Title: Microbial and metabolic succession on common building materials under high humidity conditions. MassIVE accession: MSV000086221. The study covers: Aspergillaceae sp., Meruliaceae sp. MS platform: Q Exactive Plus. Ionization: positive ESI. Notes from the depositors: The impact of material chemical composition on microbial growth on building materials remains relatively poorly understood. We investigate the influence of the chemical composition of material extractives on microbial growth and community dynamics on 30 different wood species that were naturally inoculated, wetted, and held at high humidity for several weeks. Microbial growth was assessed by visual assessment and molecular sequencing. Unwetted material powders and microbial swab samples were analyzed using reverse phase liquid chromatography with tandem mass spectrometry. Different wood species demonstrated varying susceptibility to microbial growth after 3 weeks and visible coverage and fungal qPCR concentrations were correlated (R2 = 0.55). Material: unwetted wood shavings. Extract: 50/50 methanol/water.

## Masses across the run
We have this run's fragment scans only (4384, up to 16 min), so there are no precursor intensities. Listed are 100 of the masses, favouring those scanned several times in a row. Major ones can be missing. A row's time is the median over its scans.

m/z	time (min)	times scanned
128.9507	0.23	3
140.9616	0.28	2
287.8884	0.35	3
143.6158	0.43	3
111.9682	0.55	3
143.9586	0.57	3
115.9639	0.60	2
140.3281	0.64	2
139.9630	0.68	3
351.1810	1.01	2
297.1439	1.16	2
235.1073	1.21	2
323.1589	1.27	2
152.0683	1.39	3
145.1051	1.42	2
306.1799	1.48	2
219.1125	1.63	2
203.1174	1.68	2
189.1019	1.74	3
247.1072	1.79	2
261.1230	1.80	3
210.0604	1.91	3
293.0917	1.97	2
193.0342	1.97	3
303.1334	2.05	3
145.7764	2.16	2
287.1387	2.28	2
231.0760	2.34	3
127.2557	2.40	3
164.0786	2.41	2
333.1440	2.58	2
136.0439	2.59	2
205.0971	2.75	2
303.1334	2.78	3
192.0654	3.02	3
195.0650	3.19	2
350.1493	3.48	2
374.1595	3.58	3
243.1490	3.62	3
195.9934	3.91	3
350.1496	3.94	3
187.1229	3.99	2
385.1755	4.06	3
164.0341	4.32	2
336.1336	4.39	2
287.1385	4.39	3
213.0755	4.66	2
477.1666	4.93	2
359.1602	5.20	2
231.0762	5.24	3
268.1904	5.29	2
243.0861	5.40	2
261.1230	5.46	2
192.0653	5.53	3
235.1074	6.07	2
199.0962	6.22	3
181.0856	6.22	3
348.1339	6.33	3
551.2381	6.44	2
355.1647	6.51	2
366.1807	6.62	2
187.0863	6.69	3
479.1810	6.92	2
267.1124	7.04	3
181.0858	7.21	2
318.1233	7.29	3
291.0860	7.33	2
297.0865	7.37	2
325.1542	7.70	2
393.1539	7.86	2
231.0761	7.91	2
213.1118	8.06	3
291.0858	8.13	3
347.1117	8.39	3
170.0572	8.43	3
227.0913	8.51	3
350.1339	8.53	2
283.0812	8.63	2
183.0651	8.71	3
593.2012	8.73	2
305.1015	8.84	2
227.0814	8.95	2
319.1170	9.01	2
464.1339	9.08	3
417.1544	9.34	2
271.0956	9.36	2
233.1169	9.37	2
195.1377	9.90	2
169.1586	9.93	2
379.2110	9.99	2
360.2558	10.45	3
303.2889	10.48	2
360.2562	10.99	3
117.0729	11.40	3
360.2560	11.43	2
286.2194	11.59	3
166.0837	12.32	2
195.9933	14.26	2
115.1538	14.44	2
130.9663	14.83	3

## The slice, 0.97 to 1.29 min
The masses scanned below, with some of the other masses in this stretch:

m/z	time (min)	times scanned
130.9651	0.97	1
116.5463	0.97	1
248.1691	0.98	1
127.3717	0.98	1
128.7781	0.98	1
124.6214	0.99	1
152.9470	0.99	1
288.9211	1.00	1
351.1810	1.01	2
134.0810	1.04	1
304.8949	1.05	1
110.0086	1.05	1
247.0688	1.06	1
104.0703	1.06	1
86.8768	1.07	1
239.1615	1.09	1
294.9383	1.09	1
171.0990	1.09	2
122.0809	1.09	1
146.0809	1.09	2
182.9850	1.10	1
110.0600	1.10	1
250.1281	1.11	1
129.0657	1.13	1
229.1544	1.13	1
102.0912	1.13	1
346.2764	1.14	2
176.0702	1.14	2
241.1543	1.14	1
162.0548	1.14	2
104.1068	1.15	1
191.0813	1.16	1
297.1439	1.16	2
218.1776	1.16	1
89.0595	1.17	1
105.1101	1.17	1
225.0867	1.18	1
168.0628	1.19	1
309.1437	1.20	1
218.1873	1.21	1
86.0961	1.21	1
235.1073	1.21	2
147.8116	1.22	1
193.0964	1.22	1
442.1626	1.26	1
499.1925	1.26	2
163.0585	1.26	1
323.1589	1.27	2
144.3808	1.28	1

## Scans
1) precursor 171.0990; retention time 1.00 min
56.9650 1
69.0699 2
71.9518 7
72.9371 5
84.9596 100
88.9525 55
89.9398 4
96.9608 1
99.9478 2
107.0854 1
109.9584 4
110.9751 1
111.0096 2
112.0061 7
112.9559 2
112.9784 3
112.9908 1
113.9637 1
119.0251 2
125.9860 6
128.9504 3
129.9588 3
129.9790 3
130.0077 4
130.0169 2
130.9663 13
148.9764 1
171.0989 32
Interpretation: Best ion formula, uncertain: C7H16NaO3+. Another ion of the same compound would help confirm this. Some main peaks are unassigned, so the spectrum may be mixed.

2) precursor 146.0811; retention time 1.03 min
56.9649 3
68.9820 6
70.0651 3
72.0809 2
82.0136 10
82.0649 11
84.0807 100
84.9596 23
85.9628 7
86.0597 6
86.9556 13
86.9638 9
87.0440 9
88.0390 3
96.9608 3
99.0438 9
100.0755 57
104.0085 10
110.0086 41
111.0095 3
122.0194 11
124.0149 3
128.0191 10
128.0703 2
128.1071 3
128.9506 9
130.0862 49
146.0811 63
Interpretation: Ion C6H12NO3+, likely [M+H]+ of C6H11NO3; structure open. (p = 0.76).
Fragment ions:
- m/z 82.0649 C5H8N+ loss of CH2O2 + H2O
- m/z 84.0807 C5H10N+ loss of CH2O3
- m/z 86.0597 C4H8NO+ loss of C2H4O2
- m/z 87.0440 C4H7O2+ loss of C2H5NO
- m/z 99.0438 C5H7O2+ loss of CH5NO
- m/z 100.0755 C5H10NO+ loss of CH2O2
- m/z 146.0811 precursor

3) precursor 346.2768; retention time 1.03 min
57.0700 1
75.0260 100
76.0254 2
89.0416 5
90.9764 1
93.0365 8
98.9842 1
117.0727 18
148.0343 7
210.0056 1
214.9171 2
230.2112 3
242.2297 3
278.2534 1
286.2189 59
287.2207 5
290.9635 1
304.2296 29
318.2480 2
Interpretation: Mass differences fit C3H6 to 304.2296. Tentative formulas, best first: C19H40NO2S+, score 0.57. Top candidate: [M+H]+ of C19H39NO2S. Under C19H40NO2S+: assigned ions: 304.2296 C16H34NO2S+, 286.2189 C16H32NOS+, 117.0727 C6H13S+, 93.0365 C3H9OS+, 89.0416 C4H9S+, 75.0260 C3H7S+. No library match.

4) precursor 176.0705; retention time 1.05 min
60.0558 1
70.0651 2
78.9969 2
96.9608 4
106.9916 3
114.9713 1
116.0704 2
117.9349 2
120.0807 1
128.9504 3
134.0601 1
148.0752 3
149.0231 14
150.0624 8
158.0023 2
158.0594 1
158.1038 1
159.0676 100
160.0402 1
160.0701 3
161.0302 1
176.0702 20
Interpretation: Ion C10H10NO2+, likely [M+H]+ of C10H9NO2; structure open. (p = 0.85).
Possible structures for C10H9NO2 [M+H]+ (probability):
- 0.38 6-Methoxyquinoline N-oxide, COc1ccc2c(ccc[n+]2[O-])c1
- 0.03 ONc1cc(O)cc2ccccc12 (in silico)
- 0.59 other
Fragment ions:
- m/z 159.0676 C10H9NO+•
- m/z 176.0702 precursor

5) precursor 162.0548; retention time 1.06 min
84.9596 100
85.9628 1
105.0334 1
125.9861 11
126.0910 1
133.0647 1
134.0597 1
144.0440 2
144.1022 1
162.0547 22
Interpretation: Best ion formula, uncertain: C9H8NO2+. Some main peaks are unassigned, so the spectrum may be mixed.

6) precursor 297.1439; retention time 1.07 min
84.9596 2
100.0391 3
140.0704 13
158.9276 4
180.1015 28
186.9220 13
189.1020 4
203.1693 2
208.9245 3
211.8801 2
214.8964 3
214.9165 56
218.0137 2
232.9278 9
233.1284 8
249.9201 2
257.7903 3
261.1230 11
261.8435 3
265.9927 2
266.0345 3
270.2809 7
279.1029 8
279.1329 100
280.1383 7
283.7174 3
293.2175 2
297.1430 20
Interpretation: Ion C14H21N2O5+, likely [M+H]+ of C14H20N2O5; structure open. (p = 0.81).
Fragment ions:
- m/z 140.0704 C7H10NO2+ loss of C7H11NO3
- m/z 180.1015 C10H14NO2+ loss of C4H7NO3
- m/z 233.1284 C13H17N2O2+ loss of CH2O2 + H2O
- m/z 261.1230 C14H17N2O3+ loss of 2 H2O
- m/z 279.1329 C14H19N2O4+ loss of H2O
- m/z 297.1430 precursor

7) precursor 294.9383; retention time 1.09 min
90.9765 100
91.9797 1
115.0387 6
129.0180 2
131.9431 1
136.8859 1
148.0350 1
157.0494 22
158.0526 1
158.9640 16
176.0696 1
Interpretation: Reads as salt cluster ion. (p = 0.80)

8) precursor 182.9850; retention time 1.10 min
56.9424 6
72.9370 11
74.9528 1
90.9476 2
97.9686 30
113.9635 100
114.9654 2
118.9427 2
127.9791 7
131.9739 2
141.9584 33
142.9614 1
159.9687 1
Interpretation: Reads as inorganic or metal-containing ion. (p = 0.80)

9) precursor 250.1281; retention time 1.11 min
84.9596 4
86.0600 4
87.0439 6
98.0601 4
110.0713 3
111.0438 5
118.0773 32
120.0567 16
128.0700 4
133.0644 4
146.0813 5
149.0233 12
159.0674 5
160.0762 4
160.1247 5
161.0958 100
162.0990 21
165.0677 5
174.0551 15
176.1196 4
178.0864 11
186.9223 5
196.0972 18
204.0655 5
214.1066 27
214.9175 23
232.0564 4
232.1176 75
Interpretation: Best ion formula, uncertain: C10H20NO6+. (p = 0.85).
Possible structures (probability):
- 0.06 voglibose, OCC(CO)NC1CC(O)(CO)C(O)C(O)C1O as [M+H-H2O]+
- 0.04 OCC1=CC(NC(CO)CO)C(O)C(O)C1O as [M+H]+
- 0.90 other
Fragment ions:
- m/z 87.0439 C4H7O2+ loss of C6H13NO4
- m/z 98.0601 C5H8NO+ loss of C5H12O5
- m/z 111.0438 C6H7O2+
- m/z 118.0773 C9H10+•
- m/z 120.0567 C8H8O+•
- m/z 128.0700 C6H10NO2+ loss of C4H10O4
- m/z 133.0644 C9H9O+
- m/z 146.0813 C6H12NO3+ loss of C4H8O3
- m/z 160.0762 C10H10NO+
- m/z 178.0864 C10H12NO2+
- m/z 196.0972 C10H14NO3+ loss of 3 H2O
- m/z 214.1066 C10H16NO4+ loss of 2 H2O
- m/z 232.1176 C10H18NO5+ loss of H2O

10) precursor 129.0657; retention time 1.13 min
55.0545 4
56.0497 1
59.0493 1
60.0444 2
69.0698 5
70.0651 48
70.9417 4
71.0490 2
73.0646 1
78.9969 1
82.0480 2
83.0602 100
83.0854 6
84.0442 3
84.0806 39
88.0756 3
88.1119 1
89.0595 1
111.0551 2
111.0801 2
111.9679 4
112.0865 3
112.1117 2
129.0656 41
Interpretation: Ion formula C5H9N2O2+; adduct and structure open. (p = 1.00).
Fragment ions:
- m/z 70.0651 C4H8N+ loss of CHNO2
- m/z 83.0602 C4H7N2+ loss of CH2O2
- m/z 129.0656 precursor

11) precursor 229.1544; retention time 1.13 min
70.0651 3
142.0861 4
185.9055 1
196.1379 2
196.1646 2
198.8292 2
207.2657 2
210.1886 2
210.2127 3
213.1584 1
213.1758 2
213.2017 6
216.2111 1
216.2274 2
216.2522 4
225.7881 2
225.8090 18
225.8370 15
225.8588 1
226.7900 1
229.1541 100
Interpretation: Best ion formula, uncertain: C11H21N2O3+. Another ion of the same compound would help confirm this.

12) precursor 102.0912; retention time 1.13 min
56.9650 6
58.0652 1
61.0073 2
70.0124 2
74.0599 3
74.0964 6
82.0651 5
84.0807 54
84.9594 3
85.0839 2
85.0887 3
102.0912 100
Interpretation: Ion formula C5H12NO+; adduct and structure open. (p = 0.99).
Fragment ions:
- m/z 74.0599 C3H8NO+ loss of C2H4
- m/z 74.0964 C4H12N+ loss of CO
- m/z 84.0807 C5H10N+ loss of H2O
- m/z 102.0912 precursor

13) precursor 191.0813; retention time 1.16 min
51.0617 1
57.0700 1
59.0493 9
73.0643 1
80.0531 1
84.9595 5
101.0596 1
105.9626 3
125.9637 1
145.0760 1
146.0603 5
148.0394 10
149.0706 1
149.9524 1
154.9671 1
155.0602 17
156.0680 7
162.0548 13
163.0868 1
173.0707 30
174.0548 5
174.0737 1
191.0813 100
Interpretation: Ion formula C10H11N2O2+; adduct and structure open. (p = 1.00).
Fragment ions:
- m/z 59.0493 C3H7O+ loss of C7H4N2O
- m/z 145.0760 C9H9N2+ loss of CH2O2
- m/z 146.0603 C9H8NO+ loss of CH3NO
- m/z 148.0394 C8H6NO2+ loss of C2H5N
- m/z 149.0706 C8H9N2O+ loss of C2H2O
- m/z 155.0602 C10H7N2+ loss of 2 H2O
- m/z 156.0680 C10H8N2+•
- m/z 162.0548 C9H8NO2+ loss of CH3N
- m/z 173.0707 C10H9N2O+ loss of H2O
- m/z 174.0548 C10H8NO2+ loss of NH3
- m/z 191.0813 precursor

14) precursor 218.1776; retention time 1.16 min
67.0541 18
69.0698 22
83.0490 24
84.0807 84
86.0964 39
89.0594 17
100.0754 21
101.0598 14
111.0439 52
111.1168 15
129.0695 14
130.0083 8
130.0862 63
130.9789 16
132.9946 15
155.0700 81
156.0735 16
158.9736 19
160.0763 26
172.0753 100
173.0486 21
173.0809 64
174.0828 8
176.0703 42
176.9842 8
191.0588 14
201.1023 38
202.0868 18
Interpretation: No confident formula. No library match.

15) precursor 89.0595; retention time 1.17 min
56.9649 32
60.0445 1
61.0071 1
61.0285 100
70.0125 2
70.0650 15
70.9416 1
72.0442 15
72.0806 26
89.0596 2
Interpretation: Mass differences fit C2H4 to 61.0285. Small ions: 61.0285 C2H5O2+. No confident formula. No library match.

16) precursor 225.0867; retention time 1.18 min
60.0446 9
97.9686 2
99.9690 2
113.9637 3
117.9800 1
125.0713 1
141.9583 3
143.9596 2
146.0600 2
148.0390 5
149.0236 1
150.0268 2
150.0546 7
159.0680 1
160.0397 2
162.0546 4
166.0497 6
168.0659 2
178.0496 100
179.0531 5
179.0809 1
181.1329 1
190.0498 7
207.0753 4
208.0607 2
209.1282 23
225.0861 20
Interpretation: Ion C10H13N2O4+, likely [M+H]+ of C10H12N2O4; structure open. (p = 0.77).
Fragment ions:
- m/z 60.0446 C2H6NO+ loss of C8H7NO3
- m/z 148.0390 C8H6NO2+ loss of C2H7NO2
- m/z 150.0546 C8H8NO2+ loss of C2H5NO2
- m/z 166.0497 C8H8NO3+ loss of C2H5NO
- m/z 178.0496 C9H8NO3+ loss of CH5NO
- m/z 190.0498 C10H8NO3+ loss of H2O + NH3
- m/z 225.0861 precursor

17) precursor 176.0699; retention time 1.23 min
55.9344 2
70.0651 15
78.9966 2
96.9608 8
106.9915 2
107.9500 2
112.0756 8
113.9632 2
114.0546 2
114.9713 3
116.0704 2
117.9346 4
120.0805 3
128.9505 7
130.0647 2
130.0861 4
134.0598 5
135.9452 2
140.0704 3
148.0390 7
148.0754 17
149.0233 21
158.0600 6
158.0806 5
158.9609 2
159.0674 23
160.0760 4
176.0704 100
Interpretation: Ion C10H10NO2+, likely [M+H]+ of C10H9NO2; structure open.

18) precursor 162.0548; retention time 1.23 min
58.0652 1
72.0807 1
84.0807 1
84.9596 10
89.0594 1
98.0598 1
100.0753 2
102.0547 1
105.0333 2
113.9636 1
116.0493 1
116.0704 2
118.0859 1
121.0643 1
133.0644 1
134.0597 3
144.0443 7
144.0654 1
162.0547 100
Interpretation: Ion C9H8NO2+, likely [M+H]+ of C9H7NO2; structure open.

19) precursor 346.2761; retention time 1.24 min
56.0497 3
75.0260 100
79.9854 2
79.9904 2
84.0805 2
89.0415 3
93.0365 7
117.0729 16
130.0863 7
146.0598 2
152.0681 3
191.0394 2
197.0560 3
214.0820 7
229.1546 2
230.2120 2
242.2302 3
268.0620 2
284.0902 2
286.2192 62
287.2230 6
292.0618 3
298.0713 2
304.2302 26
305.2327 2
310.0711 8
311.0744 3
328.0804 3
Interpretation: Mass differences fit C3H6 to 304.2302. Small ions: 130.0863 C6H12NO2+. Tentative formulas, best first: C19H40NO2S+, score 0.35. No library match.

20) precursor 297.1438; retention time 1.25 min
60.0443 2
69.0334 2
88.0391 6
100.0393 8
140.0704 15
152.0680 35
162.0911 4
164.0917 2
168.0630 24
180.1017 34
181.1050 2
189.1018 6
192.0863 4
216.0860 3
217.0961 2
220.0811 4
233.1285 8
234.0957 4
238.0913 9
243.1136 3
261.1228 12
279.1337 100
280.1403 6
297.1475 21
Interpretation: Ion C14H21N2O5+, likely [M+H]+ of C14H20N2O5; structure open. (p = 0.71).
Fragment ions:
- m/z 88.0391 C3H6NO2+
- m/z 100.0393 C4H6NO2+ loss of C10H15NO3
- m/z 140.0704 C7H10NO2+ loss of C7H11NO3
- m/z 180.1017 C10H14NO2+ loss of C4H7NO3
- m/z 189.1018 C11H13N2O+ loss of C3H8O4
- m/z 233.1285 C13H17N2O2+ loss of CH2O2 + H2O
- m/z 261.1228 C14H17N2O3+ loss of 2 H2O
- m/z 279.1337 C14H19N2O4+ loss of H2O
- m/z 297.1475 precursor

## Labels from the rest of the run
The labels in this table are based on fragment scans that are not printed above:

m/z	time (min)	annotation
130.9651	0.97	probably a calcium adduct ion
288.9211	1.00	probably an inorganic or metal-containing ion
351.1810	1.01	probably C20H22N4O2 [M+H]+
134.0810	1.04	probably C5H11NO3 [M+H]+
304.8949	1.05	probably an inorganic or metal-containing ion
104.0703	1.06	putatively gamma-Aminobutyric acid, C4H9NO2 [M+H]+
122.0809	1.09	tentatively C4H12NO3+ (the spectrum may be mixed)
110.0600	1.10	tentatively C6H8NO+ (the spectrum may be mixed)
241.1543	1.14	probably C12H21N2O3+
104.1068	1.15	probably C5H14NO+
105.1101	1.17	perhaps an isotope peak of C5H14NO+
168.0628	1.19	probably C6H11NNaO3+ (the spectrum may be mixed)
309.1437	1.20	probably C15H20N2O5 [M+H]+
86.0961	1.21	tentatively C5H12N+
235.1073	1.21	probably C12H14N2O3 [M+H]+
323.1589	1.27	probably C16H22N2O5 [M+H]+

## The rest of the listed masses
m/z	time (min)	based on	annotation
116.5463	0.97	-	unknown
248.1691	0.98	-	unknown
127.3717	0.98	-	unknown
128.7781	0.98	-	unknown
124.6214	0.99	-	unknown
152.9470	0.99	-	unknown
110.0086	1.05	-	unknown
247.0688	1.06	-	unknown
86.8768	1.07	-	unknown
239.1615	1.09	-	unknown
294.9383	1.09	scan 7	probably a salt cluster ion
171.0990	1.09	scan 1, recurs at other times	tentatively C7H16NaO3+ (the spectrum may be mixed) (perhaps background, or a peak's tail)
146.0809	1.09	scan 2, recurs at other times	probably C6H11NO3 [M+H]+ (perhaps background, or a peak's tail)
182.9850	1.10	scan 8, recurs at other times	probably an inorganic or metal-containing ion (perhaps background, or a peak's tail)
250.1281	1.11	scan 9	tentatively C10H20NO6+
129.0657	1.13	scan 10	C5H9N2O2+
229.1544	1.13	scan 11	tentatively C11H21N2O3+
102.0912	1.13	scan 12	C5H12NO+
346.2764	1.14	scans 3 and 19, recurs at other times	unknown (perhaps background, or a peak's tail)
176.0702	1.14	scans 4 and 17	probably C10H9NO2 [M+H]+
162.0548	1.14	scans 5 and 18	probably C9H7NO2 [M+H]+
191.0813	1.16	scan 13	C10H11N2O2+
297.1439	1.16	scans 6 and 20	probably C14H20N2O5 [M+H]+
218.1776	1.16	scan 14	unknown
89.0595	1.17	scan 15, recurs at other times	unknown (perhaps background, or a peak's tail)
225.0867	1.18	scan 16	probably C10H12N2O4 [M+H]+
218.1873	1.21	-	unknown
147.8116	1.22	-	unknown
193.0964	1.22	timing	probably [M+NH4]+ of the molecule that gives 176.0702 (C10H9NO2)
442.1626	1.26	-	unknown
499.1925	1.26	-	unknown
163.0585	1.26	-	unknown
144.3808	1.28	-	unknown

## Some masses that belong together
- At 1.14 min, 2 masses probably come from one molecule, C10H9NO2: 176.0702 [M+H]+ and 193.0964 [M+NH4]+.